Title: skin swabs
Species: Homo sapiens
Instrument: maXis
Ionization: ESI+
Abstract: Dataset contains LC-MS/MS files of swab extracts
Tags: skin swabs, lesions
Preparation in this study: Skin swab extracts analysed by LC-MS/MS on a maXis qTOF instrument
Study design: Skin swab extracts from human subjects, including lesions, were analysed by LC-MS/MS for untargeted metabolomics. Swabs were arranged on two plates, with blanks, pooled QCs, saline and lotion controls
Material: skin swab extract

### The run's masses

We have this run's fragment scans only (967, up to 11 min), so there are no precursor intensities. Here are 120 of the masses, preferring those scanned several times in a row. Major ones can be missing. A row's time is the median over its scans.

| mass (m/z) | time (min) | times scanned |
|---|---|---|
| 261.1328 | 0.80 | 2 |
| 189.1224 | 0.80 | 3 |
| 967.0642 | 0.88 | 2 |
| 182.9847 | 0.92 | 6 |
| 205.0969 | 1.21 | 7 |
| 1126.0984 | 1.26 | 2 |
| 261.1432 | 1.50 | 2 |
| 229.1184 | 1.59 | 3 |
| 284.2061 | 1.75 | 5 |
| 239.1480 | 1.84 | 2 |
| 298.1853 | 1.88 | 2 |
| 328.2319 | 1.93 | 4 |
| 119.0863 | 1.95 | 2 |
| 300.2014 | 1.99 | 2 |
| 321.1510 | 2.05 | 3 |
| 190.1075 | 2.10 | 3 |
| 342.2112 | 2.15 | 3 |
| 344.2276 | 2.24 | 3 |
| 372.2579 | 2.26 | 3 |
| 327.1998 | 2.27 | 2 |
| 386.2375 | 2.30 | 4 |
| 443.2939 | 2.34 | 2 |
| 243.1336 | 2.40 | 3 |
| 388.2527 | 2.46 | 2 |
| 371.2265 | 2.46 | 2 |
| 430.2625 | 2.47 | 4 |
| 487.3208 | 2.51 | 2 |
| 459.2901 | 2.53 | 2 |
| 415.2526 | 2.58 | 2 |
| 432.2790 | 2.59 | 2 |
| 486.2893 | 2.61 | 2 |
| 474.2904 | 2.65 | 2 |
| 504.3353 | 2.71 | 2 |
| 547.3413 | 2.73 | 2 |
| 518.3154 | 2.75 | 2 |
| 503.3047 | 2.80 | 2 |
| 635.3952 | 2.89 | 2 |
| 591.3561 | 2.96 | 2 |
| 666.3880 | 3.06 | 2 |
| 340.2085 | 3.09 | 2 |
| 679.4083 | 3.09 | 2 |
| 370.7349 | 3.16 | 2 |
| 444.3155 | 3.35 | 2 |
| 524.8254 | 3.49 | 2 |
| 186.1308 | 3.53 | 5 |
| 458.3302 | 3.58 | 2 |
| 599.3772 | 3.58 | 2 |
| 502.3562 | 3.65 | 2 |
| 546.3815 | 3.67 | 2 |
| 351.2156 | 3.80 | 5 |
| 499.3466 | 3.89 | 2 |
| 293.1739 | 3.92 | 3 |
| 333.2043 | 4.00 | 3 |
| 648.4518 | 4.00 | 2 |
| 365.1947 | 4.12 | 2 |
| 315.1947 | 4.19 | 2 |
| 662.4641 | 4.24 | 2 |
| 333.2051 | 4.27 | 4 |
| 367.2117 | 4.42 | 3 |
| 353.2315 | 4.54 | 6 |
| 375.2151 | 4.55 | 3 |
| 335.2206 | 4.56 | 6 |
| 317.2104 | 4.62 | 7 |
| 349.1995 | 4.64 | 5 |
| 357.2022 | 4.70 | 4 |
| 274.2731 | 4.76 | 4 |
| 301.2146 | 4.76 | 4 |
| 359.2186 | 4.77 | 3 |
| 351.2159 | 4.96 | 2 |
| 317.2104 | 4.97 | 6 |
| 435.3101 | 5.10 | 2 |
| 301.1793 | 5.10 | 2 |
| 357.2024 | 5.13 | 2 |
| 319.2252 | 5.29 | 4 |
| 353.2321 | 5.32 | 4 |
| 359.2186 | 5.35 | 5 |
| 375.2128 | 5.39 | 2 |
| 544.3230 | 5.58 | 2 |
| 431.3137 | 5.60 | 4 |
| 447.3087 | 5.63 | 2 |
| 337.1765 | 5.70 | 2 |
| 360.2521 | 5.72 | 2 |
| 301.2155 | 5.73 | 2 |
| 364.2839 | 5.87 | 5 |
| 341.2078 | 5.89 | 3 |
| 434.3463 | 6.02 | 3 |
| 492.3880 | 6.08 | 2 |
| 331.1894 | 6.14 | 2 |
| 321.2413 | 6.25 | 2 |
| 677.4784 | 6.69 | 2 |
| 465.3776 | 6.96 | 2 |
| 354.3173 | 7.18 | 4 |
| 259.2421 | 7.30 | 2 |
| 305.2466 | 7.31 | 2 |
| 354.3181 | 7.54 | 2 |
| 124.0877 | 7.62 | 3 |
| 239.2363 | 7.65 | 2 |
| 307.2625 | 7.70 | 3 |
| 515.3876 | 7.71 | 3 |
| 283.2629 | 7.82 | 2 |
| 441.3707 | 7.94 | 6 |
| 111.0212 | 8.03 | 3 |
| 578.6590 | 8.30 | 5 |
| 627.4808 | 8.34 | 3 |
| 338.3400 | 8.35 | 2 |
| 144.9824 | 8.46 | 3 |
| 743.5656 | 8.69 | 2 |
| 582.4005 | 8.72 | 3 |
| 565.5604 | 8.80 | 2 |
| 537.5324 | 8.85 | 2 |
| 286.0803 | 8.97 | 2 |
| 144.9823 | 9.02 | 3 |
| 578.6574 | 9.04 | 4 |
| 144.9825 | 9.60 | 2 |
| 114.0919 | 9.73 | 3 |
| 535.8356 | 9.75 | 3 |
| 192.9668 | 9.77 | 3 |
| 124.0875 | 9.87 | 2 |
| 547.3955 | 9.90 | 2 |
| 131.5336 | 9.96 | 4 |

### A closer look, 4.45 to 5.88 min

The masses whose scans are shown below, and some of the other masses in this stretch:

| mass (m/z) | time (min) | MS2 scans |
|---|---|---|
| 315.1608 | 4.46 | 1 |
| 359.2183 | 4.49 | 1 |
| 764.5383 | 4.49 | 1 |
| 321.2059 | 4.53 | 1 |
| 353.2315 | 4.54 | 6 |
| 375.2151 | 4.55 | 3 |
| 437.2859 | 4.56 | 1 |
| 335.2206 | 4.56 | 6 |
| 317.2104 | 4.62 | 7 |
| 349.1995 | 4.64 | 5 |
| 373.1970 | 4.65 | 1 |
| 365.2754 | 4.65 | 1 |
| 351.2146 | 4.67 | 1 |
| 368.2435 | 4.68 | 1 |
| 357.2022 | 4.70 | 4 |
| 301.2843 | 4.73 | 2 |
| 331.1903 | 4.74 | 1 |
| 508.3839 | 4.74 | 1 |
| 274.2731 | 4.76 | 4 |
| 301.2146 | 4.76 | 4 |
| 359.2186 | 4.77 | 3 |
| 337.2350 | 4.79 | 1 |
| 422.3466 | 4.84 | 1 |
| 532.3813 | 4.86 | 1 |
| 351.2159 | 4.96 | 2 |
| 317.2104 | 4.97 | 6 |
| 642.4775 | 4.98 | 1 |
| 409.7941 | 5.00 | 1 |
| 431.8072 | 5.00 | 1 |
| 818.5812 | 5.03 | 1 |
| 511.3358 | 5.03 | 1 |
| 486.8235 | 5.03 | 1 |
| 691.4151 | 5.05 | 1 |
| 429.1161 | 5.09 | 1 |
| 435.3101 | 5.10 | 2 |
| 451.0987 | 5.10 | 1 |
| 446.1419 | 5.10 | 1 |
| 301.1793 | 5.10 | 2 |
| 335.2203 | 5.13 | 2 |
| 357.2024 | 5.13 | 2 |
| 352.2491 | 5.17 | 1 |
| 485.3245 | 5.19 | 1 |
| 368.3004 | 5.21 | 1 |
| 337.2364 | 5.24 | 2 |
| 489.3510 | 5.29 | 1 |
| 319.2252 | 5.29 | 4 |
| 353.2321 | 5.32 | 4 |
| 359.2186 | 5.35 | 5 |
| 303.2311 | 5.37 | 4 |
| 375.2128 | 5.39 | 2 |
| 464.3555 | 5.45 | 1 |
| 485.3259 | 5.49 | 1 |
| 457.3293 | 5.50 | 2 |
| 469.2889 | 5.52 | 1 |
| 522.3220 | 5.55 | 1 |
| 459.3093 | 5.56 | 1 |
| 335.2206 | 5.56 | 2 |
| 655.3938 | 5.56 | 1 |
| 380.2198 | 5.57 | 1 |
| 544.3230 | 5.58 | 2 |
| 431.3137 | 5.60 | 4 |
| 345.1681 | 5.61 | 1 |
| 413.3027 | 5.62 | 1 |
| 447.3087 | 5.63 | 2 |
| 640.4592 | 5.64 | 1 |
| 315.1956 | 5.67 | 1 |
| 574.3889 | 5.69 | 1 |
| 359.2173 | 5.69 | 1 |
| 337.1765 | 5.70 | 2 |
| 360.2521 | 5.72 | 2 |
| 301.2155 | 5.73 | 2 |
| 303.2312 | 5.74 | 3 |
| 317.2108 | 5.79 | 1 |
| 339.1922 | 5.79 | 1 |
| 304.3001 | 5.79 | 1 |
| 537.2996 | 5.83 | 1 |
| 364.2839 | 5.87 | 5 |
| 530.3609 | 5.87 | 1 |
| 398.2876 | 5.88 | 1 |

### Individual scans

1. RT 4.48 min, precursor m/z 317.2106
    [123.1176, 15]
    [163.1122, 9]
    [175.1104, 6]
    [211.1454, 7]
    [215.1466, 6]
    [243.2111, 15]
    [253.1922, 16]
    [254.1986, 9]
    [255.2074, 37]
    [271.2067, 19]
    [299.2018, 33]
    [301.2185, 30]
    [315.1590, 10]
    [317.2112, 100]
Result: Composition C20H29O3+; not identified further. Estimated probability 0.96.
Annotated peaks: 317.2112 C20H29O3+ precursor; 299.2018 C20H27O2+ (loss of H2O); 271.2067 C19H27O+ (loss of CH2O2); 255.2074 C19H27+ (loss of CH2O3); 253.1922 C19H25+ (loss of CH2O2 + H2O); 243.2111 C18H27+ (loss of C2H2O3); 211.1454 C16H19+ (loss of C4H10O3); 175.1104 C12H15O+ (loss of C8H14O2); 163.1122 C11H15O+ (loss of C9H14O2); 123.1176 C9H15+ (loss of C11H14O3)

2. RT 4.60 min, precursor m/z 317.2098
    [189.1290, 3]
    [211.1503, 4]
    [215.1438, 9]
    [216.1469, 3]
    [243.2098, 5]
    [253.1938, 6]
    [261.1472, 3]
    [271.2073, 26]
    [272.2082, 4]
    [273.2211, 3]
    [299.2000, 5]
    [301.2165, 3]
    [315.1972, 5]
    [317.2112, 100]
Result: Composition C20H29O3+; not identified further. Estimated probability 0.99.
Annotated peaks: 317.2112 C20H29O3+ precursor; 299.2000 C20H27O2+ (loss of H2O); 273.2211 C19H29O+ (loss of CO2); 271.2073 C19H27O+ (loss of CH2O2); 261.1472 C16H21O3+ (loss of C4H8); 253.1938 C19H25+ (loss of CH2O2 + H2O); 243.2098 C18H27+ (loss of C2H2O3); 215.1438 C15H19O+ (loss of C5H10O2); 211.1503 C16H19+ (loss of C4H10O3); 189.1290 C13H17O+ (loss of C7H12O2)

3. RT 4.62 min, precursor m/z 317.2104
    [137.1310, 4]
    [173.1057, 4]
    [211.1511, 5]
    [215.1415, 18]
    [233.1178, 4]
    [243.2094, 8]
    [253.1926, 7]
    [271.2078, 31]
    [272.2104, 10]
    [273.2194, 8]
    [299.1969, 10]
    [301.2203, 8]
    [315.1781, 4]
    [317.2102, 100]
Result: Composition C20H29O3+; not identified further. Estimated probability 0.98.
Annotated peaks: 317.2102 C20H29O3+ precursor; 299.1969 C20H27O2+ (loss of H2O); 273.2194 C19H29O+ (loss of CO2); 271.2078 C19H27O+ (loss of CH2O2); 253.1926 C19H25+ (loss of CH2O2 + H2O); 243.2094 C18H27+ (loss of C2H2O3); 233.1178 C14H17O3+ (loss of C6H12); 215.1415 C15H19O+ (loss of C5H10O2); 137.1310 C10H17+ (loss of C10H12O3)

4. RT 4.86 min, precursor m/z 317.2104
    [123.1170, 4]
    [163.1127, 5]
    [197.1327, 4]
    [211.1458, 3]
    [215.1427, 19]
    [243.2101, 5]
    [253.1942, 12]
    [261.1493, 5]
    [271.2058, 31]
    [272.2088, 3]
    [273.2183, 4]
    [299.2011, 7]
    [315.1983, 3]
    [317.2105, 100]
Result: Composition C20H29O3+; not identified further. Estimated probability 1.00. Likely class: Prenol lipids.
Annotated peaks: 317.2105 C20H29O3+ precursor; 299.2011 C20H27O2+ (loss of H2O); 273.2183 C19H29O+ (loss of CO2); 271.2058 C19H27O+ (loss of CH2O2); 261.1493 C16H21O3+ (loss of C4H8); 253.1942 C19H25+ (loss of CH2O2 + H2O); 243.2101 C18H27+ (loss of C2H2O3); 215.1427 C15H19O+ (loss of C5H10O2); 211.1458 C16H19+ (loss of C4H10O3); 197.1327 C15H17+ (loss of C5H12O3); 163.1127 C11H15O+ (loss of C9H14O2); 123.1170 C9H15+ (loss of C11H14O3)

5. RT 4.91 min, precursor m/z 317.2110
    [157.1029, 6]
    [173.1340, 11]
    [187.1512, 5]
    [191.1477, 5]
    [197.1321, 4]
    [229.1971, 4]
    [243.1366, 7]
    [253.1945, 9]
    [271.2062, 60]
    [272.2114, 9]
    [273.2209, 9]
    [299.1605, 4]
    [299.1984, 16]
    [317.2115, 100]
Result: Composition C20H29O3+; not identified further. Estimated probability 1.00.
Annotated peaks: 317.2115 C20H29O3+ precursor; 299.1984 C20H27O2+ (loss of H2O); 273.2209 C19H29O+ (loss of CO2); 271.2062 C19H27O+ (loss of CH2O2); 253.1945 C19H25+ (loss of CH2O2 + H2O); 243.1366 C16H19O2+ (loss of C4H10O); 229.1971 C17H25+ (loss of C3H4O3); 197.1321 C15H17+ (loss of C5H12O3); 173.1340 C13H17+ (loss of C7H12O3); 157.1029 C12H13+ (loss of C8H16O3)

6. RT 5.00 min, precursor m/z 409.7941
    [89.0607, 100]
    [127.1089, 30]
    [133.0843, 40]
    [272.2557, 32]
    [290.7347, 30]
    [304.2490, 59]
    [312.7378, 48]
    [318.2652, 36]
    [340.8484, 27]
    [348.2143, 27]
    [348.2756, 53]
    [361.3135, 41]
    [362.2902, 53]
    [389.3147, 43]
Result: Small ions: 89.0607 C4H9O2+. No formula scored well. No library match.

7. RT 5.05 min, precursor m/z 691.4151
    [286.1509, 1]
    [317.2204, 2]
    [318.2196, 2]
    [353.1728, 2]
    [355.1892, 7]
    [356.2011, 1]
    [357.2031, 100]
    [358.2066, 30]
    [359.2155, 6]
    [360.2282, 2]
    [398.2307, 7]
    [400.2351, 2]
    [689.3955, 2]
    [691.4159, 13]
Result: Best ion formula, uncertain: C40H60NaO8+. This scan alone may not settle the call. Estimated probability 0.79.
Annotated peaks: 691.4159 C40H60NaO8+ precursor; 359.2155 C20H32NaO4+

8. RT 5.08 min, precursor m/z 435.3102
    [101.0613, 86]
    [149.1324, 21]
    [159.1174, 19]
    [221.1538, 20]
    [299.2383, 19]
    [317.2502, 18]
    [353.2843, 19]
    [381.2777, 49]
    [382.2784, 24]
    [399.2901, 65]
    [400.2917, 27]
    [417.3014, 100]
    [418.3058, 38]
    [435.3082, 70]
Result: Composition C26H43O5+; not identified further. Estimated probability 0.91.
Annotated peaks: 435.3082 C26H43O5+ precursor; 417.3014 C26H41O4+ (loss of H2O); 399.2901 C26H39O3+ (loss of 2 H2O); 381.2777 C26H37O2+ (loss of 3 H2O); 353.2843 C25H37O+; 317.2502 C21H33O2+ (loss of C5H10O3); 299.2383 C21H31O+ (loss of C5H12O4); 221.1538 C14H21O2+; 159.1174 C12H15+; 149.1324 C11H17+; 101.0613 C5H9O2+

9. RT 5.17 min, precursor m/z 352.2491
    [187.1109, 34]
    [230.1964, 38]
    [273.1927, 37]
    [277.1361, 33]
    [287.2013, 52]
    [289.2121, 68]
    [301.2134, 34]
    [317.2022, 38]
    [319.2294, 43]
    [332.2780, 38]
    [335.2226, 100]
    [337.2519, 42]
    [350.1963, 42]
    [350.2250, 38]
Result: Best ion formula, uncertain: C20H34NO4+.

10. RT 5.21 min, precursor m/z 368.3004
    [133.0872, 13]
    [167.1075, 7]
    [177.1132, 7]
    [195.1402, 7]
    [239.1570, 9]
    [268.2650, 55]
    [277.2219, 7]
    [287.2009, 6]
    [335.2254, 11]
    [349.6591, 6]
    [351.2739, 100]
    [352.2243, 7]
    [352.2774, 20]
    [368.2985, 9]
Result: Composition C18H42NO6+; not identified further. This scan alone may not settle the call. Estimated probability 0.96.
Annotated peaks: 368.2985 C18H42NO6+ precursor; 351.2739 C18H39O6+ (loss of NH3); 268.2650 C17H34NO+; 177.1132 C8H17O4+; 167.1075 C10H15O2+; 133.0872 C6H13O3+

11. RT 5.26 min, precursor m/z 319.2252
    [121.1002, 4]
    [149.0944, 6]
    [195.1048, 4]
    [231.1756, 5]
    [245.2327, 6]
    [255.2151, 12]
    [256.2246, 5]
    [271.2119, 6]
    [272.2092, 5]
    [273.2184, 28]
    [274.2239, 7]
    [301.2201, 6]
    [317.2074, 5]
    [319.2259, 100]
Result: Ion C20H31O3+, likely [M+H]+ of C20H30O3; structure open.

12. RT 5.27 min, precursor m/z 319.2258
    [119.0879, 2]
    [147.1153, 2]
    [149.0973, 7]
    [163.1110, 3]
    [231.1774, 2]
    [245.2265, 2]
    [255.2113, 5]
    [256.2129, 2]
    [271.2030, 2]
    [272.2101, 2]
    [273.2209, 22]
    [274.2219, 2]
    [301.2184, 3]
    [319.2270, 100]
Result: Composition C20H31O3+; not identified further. Estimated probability 1.00.
Annotated peaks: 319.2270 C20H31O3+ precursor; 301.2184 C20H29O2+ (loss of H2O); 273.2209 C19H29O+ (loss of CH2O2); 271.2030 C19H27O+ (loss of CH4O2); 255.2113 C19H27+ (loss of CH2O2 + H2O); 245.2265 C18H29+ (loss of C2H2O3); 163.1110 C11H15O+ (loss of C9H16O2); 149.0973 C10H13O+ (loss of C10H18O2); 147.1153 C11H15+ (loss of C9H16O3)

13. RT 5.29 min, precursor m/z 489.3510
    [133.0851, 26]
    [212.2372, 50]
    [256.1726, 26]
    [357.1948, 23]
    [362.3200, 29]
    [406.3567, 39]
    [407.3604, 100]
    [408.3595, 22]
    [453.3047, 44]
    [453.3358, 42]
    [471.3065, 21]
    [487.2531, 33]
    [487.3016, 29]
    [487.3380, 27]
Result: No formula scored well. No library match.

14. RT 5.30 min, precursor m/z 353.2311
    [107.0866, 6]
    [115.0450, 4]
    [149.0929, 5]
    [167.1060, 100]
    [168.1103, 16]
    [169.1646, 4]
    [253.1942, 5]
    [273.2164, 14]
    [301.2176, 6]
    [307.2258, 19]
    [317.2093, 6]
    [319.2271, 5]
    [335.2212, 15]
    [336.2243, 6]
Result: Best ion formula, uncertain: C20H33O5+. Estimated probability 0.89.
Annotated peaks: 335.2212 C20H31O4+ (loss of H2O); 317.2093 C20H29O3+ (loss of 2 H2O); 307.2258 C19H31O3+ (loss of CH2O2); 253.1942 C19H25+; 167.1060 C10H15O2+ (loss of C10H18O3); 107.0866 C8H11+

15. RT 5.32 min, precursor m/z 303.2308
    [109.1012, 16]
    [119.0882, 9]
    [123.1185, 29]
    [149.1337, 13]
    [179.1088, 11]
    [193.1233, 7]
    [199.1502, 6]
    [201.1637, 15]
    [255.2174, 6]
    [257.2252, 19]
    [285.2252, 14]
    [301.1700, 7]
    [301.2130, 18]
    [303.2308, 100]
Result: Composition C20H31O2+; not identified further. Estimated probability 1.00.
Annotated peaks: 303.2308 C20H31O2+ precursor; 257.2252 C19H29+ (loss of CH2O2); 201.1637 C15H21+ (loss of C5H10O2); 199.1502 C15H19+ (loss of C5H12O2); 193.1233 C12H17O2+ (loss of C8H14); 149.1337 C11H17+ (loss of C9H14O2); 123.1185 C9H15+ (loss of C11H16O2); 109.1012 C8H13+ (loss of C12H18O2)

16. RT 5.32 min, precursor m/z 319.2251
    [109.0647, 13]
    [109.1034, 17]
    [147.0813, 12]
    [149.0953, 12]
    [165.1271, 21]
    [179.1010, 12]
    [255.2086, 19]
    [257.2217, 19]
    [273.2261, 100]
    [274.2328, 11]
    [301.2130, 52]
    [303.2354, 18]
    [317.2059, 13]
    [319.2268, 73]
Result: Best ion formula, uncertain: C20H31O3+.

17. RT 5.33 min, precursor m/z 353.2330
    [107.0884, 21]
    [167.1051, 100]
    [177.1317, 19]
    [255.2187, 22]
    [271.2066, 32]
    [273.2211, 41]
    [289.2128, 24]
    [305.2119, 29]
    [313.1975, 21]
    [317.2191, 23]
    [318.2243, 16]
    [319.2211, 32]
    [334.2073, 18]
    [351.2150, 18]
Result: Best ion formula, uncertain: C20H33O5+.

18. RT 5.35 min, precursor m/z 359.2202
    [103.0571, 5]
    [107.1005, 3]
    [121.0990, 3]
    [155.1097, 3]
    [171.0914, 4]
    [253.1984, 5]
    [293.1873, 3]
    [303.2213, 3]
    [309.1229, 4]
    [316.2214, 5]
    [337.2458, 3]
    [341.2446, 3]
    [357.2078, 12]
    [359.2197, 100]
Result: Best ion formula, uncertain: C20H32NaO4+. This scan alone may not settle the call.

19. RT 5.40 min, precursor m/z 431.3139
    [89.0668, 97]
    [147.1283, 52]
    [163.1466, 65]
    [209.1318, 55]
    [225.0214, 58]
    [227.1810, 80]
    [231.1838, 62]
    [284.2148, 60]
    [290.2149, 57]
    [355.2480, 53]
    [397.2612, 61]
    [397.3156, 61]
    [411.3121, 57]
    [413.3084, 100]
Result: Best ion formula, uncertain: C27H43O4+. This scan alone may not settle the call. Much of the strong signal is not assigned to this ion.

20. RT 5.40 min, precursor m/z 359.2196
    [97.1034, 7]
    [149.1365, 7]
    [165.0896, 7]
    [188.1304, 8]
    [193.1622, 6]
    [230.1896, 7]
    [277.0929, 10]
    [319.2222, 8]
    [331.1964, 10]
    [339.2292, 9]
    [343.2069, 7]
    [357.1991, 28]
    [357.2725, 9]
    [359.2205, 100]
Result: Best ion formula, uncertain: C20H32NaO4+. This scan alone may not settle the call.

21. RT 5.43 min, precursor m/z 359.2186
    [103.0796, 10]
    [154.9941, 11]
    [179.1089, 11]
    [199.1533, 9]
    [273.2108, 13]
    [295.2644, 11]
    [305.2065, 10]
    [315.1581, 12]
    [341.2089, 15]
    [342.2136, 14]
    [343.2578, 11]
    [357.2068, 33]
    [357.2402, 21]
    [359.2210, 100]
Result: Best ion formula, uncertain: C20H32NaO4+. This scan alone may not settle the call.

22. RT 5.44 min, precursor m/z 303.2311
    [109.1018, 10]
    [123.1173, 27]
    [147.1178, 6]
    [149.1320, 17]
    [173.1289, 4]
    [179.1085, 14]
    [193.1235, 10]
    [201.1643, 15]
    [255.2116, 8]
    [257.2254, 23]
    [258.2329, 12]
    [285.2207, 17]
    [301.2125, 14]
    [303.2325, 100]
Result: Ion C20H31O2+, likely [M+H]+ of C20H30O2; structure open. Estimated probability 0.85.
Annotated peaks: 303.2325 C20H31O2+ precursor; 285.2207 C20H29O+ (loss of H2O); 257.2254 C19H29+ (loss of CH2O2); 255.2116 C19H27+ (loss of CH4O2); 201.1643 C15H21+ (loss of C5H10O2); 193.1235 C12H17O2+ (loss of C8H14); 179.1085 C11H15O2+ (loss of C9H16); 149.1320 C11H17+ (loss of C9H14O2); 147.1178 C11H15+ (loss of C9H16O2); 123.1173 C9H15+ (loss of C11H16O2); 109.1018 C8H13+ (loss of C12H18O2)

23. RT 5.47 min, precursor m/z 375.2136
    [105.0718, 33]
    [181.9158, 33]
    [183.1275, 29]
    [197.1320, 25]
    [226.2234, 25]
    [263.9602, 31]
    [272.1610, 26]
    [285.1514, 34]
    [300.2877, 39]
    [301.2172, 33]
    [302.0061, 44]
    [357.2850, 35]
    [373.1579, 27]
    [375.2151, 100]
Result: Composition C20H32NaO5+; not identified further. This ion alone may not settle the call. Much of the strong signal is not assigned to this ion.

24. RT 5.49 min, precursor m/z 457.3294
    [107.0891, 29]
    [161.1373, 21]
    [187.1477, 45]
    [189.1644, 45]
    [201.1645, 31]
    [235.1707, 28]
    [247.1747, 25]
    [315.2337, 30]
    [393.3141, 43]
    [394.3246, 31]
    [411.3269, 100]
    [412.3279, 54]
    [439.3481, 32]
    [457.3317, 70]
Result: Best ion formula, uncertain: C29H45O4+. Estimated probability 0.86.
Annotated peaks: 457.3317 C29H45O4+ precursor; 411.3269 C28H43O2+ (loss of CH2O2); 393.3141 C28H41O+ (loss of CH2O2 + H2O); 315.2337 C21H31O2+ (loss of C8H14O2); 235.1707 C15H23O2+; 201.1645 C15H21+; 189.1644 C14H21+; 187.1477 C14H19+

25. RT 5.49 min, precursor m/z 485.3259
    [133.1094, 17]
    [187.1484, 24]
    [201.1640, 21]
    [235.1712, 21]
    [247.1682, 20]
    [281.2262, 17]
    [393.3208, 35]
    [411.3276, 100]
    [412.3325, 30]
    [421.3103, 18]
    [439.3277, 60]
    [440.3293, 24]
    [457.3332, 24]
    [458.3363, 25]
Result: Best ion formula, uncertain: C30H45O5+. Estimated probability 0.84.
Annotated peaks: 457.3332 C29H45O4+ (loss of CO); 421.3103 C29H41O2+ (loss of CH2O2 + H2O); 411.3276 C28H43O2+ (loss of C2H2O3); 281.2262 C21H29+; 247.1682 C16H23O2+; 235.1712 C15H23O2+; 201.1640 C15H21+; 187.1484 C14H19+

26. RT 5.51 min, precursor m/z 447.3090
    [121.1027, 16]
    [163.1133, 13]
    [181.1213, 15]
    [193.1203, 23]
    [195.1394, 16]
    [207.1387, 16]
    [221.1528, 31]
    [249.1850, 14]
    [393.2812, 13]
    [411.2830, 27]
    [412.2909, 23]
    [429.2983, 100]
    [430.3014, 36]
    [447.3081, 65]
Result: [M+H]+ of C27H42O5, probably CC(CCC(=O)O)C1CCC2(C)C3C(=O)CC4C(C)(C)C(O)CCC4(C)C3C(=O)CC12C. Estimated probability 0.71.
Annotated peaks: 447.3081 C27H43O5+ precursor; 429.2983 C27H41O4+ (loss of H2O); 393.2812 C27H37O2+ (loss of 3 H2O); 249.1850 C16H25O2+ (loss of C11H18O3); 221.1528 C14H21O2+; 207.1387 C13H19O2+; 195.1394 C12H19O2+; 193.1203 C12H17O2+; 181.1213 C11H17O2+; 163.1133 C11H15O+; 121.1027 C9H13+
Ranked candidates for C27H42O5 [M+H]+: CC(CCC(=O)O)C1CCC2(C)C3C(=O)CC4C(C)(C)C(O)CCC4(C)C3C(=O)CC12C (0.71); not listed (0.29)

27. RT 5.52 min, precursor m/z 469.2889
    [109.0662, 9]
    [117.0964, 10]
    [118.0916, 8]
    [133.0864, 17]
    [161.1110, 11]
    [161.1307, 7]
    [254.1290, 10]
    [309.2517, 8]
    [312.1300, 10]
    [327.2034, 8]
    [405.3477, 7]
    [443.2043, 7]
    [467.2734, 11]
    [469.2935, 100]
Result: Best ion formula, uncertain: C27H42NaO5+. This ion alone may not settle the call.

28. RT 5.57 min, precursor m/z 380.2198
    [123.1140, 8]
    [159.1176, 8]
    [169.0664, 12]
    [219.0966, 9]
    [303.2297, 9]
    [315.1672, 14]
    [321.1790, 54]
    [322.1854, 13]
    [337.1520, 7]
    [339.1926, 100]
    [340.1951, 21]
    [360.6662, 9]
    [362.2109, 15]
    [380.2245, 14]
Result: Best ion formula, uncertain: C22H31NNaO3+. This ion alone may not settle the call. Estimated probability 0.77.
Annotated peaks: 362.2109 C22H29NNaO2+ (loss of H2O); 321.1790 C20H26NaO2+ (loss of C2H5NO); 303.2297 C20H31O2+ (loss of C2NNaO); 219.0966 C11H16NaO3+ (loss of C11H15N); 169.0664 C12H9O+; 159.1176 C12H15+

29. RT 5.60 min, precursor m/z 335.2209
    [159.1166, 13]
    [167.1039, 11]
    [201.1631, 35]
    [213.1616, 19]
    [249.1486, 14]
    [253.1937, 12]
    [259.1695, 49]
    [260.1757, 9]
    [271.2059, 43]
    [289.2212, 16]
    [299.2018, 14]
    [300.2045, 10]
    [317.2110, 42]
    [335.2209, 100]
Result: Composition C20H31O4+; not identified further. Estimated probability 0.99.
Annotated peaks: 335.2209 C20H31O4+ precursor; 317.2110 C20H29O3+ (loss of H2O); 299.2018 C20H27O2+ (loss of 2 H2O); 271.2059 C19H27O+ (loss of CH2O2 + H2O); 259.1695 C17H23O2+ (loss of C3H8O2); 253.1937 C19H25+; 249.1486 C15H21O3+ (loss of C5H10O); 213.1616 C16H21+ (loss of C4H10O4); 201.1631 C15H21+ (loss of C5H10O4); 159.1166 C12H15+ (loss of C8H16O4)

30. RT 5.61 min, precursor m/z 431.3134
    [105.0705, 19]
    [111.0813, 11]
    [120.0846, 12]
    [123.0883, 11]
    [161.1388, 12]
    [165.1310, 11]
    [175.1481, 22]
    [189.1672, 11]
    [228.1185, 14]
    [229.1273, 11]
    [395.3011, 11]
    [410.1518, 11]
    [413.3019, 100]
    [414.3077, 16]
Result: Best ion formula, uncertain: C27H43O4+. Estimated probability 0.63.
Annotated peaks: 413.3019 C27H41O3+ (loss of H2O); 175.1481 C13H19+; 111.0813 C7H11O+; 105.0705 C8H9+

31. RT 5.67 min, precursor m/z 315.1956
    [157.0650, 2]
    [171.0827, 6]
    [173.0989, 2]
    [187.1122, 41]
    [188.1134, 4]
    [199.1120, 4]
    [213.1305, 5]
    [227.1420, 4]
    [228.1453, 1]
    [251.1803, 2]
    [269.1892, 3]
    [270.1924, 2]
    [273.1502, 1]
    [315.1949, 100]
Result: Putatively 1,4a-dimethyl-9-oxo-7-propan-2-yl-3,4,10,10a-tetrahydro-2H-phenanthrene-1-carboxylic acid (C20H26O3, [M+H]+): CC(C)c1ccc2c(c1)C(=O)CC1C(C)(C(=O)O)CCCC21C.
Annotated peaks: 315.1949 C20H27O3+ precursor; 273.1502 C17H21O3+ (loss of C3H6); 269.1892 C19H25O+ (loss of CH2O2); 251.1803 C19H23+ (loss of CH2O2 + H2O); 227.1420 C16H19O+ (loss of C4H8O2); 199.1120 C14H15O+ (loss of C6H12O2); 187.1122 C13H15O+ (loss of C7H12O2); 157.0650 C11H9O+ (loss of C9H18O2)

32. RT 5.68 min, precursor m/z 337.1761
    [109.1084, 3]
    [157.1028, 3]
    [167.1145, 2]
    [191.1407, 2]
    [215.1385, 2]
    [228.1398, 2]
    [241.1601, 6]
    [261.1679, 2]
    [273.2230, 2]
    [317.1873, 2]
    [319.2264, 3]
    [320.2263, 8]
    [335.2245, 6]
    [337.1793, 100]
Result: Elutes with scan 31, and the two masses fit one molecule, C20H26O3, as [M+H]+ there and [M+Na]+ here. That would make the ion C20H26NaO3+.

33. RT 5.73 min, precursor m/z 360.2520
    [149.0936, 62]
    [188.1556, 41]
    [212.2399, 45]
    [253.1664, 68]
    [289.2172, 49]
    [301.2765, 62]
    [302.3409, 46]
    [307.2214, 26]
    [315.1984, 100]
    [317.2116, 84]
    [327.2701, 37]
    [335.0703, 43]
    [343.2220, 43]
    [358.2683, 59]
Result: Best ion formula, uncertain: C22H34NO3+. This ion alone may not settle the call.

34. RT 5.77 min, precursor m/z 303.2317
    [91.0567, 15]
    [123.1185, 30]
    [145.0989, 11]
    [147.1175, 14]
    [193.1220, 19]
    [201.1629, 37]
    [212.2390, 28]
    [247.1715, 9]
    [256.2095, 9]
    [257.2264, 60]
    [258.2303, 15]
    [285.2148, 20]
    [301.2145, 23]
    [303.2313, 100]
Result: Composition C20H31O2+; not identified further. Estimated probability 1.00.
Annotated peaks: 303.2313 C20H31O2+ precursor; 257.2264 C19H29+ (loss of CH2O2); 247.1715 C16H23O2+ (loss of C4H8); 201.1629 C15H21+ (loss of C5H10O2); 193.1220 C12H17O2+ (loss of C8H14); 147.1175 C11H15+ (loss of C9H16O2); 123.1185 C9H15+ (loss of C11H16O2)

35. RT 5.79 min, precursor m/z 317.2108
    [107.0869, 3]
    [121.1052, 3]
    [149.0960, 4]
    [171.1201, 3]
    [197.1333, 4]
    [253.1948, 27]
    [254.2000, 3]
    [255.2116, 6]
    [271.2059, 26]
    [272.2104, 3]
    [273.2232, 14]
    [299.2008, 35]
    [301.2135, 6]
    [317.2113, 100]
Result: Composition C20H29O3+; not identified further. Estimated probability 1.00.
Annotated peaks: 317.2113 C20H29O3+ precursor; 299.2008 C20H27O2+ (loss of H2O); 273.2232 C19H29O+ (loss of CO2); 271.2059 C19H27O+ (loss of CH2O2); 255.2116 C19H27+ (loss of CH2O3); 253.1948 C19H25+ (loss of CH2O2 + H2O); 197.1333 C15H17+ (loss of C5H12O3); 149.0960 C10H13O+ (loss of C10H16O2); 107.0869 C8H11+

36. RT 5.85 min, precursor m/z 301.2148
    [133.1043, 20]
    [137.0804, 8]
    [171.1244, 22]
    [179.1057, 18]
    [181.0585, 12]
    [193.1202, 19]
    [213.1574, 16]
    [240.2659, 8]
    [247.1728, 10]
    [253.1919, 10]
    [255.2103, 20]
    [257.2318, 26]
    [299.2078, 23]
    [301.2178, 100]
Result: Best ion formula, uncertain: C20H29O2+.

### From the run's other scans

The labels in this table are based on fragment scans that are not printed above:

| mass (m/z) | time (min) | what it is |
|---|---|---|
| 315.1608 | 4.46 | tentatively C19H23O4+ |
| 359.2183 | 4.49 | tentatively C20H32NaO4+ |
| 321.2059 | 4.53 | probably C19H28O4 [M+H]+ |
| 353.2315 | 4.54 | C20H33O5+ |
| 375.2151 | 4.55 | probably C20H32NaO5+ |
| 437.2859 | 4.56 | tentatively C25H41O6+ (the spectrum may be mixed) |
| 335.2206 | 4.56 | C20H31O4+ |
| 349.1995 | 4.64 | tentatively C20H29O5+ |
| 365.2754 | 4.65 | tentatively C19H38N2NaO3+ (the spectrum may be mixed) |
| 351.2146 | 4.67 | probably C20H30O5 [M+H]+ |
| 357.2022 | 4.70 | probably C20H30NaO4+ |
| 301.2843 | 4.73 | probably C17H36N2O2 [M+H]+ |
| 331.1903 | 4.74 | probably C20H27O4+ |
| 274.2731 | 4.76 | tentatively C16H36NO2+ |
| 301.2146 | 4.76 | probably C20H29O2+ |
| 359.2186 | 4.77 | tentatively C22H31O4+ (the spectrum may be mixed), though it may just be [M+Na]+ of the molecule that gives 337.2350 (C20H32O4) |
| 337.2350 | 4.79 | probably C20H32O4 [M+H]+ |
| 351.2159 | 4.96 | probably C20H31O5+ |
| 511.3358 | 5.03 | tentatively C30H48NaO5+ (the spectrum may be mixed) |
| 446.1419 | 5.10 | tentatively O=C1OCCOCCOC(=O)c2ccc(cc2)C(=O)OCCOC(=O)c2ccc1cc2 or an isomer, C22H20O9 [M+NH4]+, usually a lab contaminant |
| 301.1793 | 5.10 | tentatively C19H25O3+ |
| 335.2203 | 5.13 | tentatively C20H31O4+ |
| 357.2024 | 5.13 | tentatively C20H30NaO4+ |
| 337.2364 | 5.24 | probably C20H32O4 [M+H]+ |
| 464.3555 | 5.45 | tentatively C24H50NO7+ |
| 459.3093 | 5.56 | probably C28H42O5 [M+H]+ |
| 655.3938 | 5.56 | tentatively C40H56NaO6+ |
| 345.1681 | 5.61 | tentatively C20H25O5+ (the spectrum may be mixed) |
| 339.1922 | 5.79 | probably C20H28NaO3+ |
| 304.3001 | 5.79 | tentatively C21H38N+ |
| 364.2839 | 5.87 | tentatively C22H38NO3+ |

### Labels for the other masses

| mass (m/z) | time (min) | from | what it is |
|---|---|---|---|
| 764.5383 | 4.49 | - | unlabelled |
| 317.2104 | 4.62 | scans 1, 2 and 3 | C20H29O3+ |
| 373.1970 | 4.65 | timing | probably [M+Na]+ of the molecule that gives 351.2146 (C20H30O5) |
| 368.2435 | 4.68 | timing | probably [M+NH4]+ of the molecule that gives 351.2146 (C20H30O5) |
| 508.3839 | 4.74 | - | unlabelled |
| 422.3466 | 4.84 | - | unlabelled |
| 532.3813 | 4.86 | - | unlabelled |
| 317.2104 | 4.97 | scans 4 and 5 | C20H29O3+ |
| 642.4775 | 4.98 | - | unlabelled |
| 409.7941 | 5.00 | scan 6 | unlabelled |
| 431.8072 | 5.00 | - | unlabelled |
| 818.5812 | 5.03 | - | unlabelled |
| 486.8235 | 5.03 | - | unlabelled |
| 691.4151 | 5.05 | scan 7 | tentatively C40H60NaO8+ |
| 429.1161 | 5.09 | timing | probably [M+H]+ of the molecule that gives 446.1419 (C22H20O9), usually a lab contaminant |
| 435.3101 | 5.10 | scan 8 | C26H43O5+ |
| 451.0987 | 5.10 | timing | probably [M+Na]+ of the molecule that gives 446.1419 (C22H20O9), usually a lab contaminant |
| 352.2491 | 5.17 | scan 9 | tentatively C20H34NO4+ |
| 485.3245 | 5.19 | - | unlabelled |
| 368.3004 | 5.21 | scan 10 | probably C18H42NO6+ |
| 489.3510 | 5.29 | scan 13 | unlabelled |
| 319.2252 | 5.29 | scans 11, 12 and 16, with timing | probably [M+H-H2O]+ of the molecule that gives 337.2364 (C20H32O4) |
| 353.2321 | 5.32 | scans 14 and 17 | tentatively C20H33O5+ |
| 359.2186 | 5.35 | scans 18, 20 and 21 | tentatively C20H32NaO4+ |
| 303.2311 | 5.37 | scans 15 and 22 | probably C20H30O2 [M+H]+ |
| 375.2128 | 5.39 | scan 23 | probably C20H32NaO5+ (the spectrum may be mixed) |
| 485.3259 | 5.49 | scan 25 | tentatively C30H45O5+ |
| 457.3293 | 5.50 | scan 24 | tentatively C29H45O4+ |
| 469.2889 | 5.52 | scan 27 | tentatively C27H42NaO5+ |
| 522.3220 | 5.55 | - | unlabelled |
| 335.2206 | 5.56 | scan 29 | C20H31O4+ |
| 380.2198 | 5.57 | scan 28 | tentatively C22H31NNaO3+ |
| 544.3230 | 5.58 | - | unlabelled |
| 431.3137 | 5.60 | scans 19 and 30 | tentatively C27H43O4+ (the spectrum may be mixed) |
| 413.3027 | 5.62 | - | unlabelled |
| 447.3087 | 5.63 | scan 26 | likely CC(CCC(=O)O)C1CCC2(C)C3C(=O)CC4C(C)(C)C(O)CCC4(C)C3C(=O)CC12C, C27H42O5 [M+H]+ |
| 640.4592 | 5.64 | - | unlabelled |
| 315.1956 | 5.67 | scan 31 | putatively 1,4a-dimethyl-9-oxo-7-propan-2-yl-3,4,10,10a-tetrahydro-2H-phenanthrene-1-carboxylic acid, C20H26O3 [M+H]+ |
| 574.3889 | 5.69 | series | likely an ethoxylated polymer, one of a series 44.026 Da apart in neutral mass |
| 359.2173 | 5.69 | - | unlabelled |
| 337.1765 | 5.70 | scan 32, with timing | probably [M+Na]+ of the molecule that gives 315.1956 (C20H26O3) |
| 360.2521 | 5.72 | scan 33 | tentatively C22H34NO3+ |
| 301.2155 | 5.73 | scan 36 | tentatively C20H29O2+ |
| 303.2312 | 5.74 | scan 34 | C20H31O2+ |
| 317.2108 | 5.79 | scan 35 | C20H29O3+ |
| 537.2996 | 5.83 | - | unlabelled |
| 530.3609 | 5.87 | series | likely an ethoxylated polymer, one of a series 44.026 Da apart in neutral mass |
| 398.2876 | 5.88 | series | likely an ethoxylated polymer, one of a series 44.026 Da apart in neutral mass |

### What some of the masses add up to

- At 4.67 min, 3 masses probably come from one molecule, C20H30O5: 351.2146 [M+H]+, 373.1970 [M+Na]+ and 368.2435 [M+NH4]+.
- At 5.10 min, 3 masses probably come from one molecule, tentatively O=C1OCCOCCOC(=O)c2ccc(cc2)C(=O)OCCOC(=O)c2ccc1cc2 or an isomer (C22H20O9), usually a lab contaminant: 446.1419 [M+NH4]+, 429.1161 [M+H]+ and 451.0987 [M+Na]+.
- At 5.24 min, 2 masses probably come from one molecule, C20H32O4: 337.2364 [M+H]+ and 319.2252 [M+H-H2O]+.
- At 5.67 min, 2 masses probably come from one molecule, putatively 1,4a-dimethyl-9-oxo-7-propan-2-yl-3,4,10,10a-tetrahydro-2H-phenanthrene-1-carboxylic acid (C20H26O3): 315.1956 [M+H]+ and 337.1765 [M+Na]+.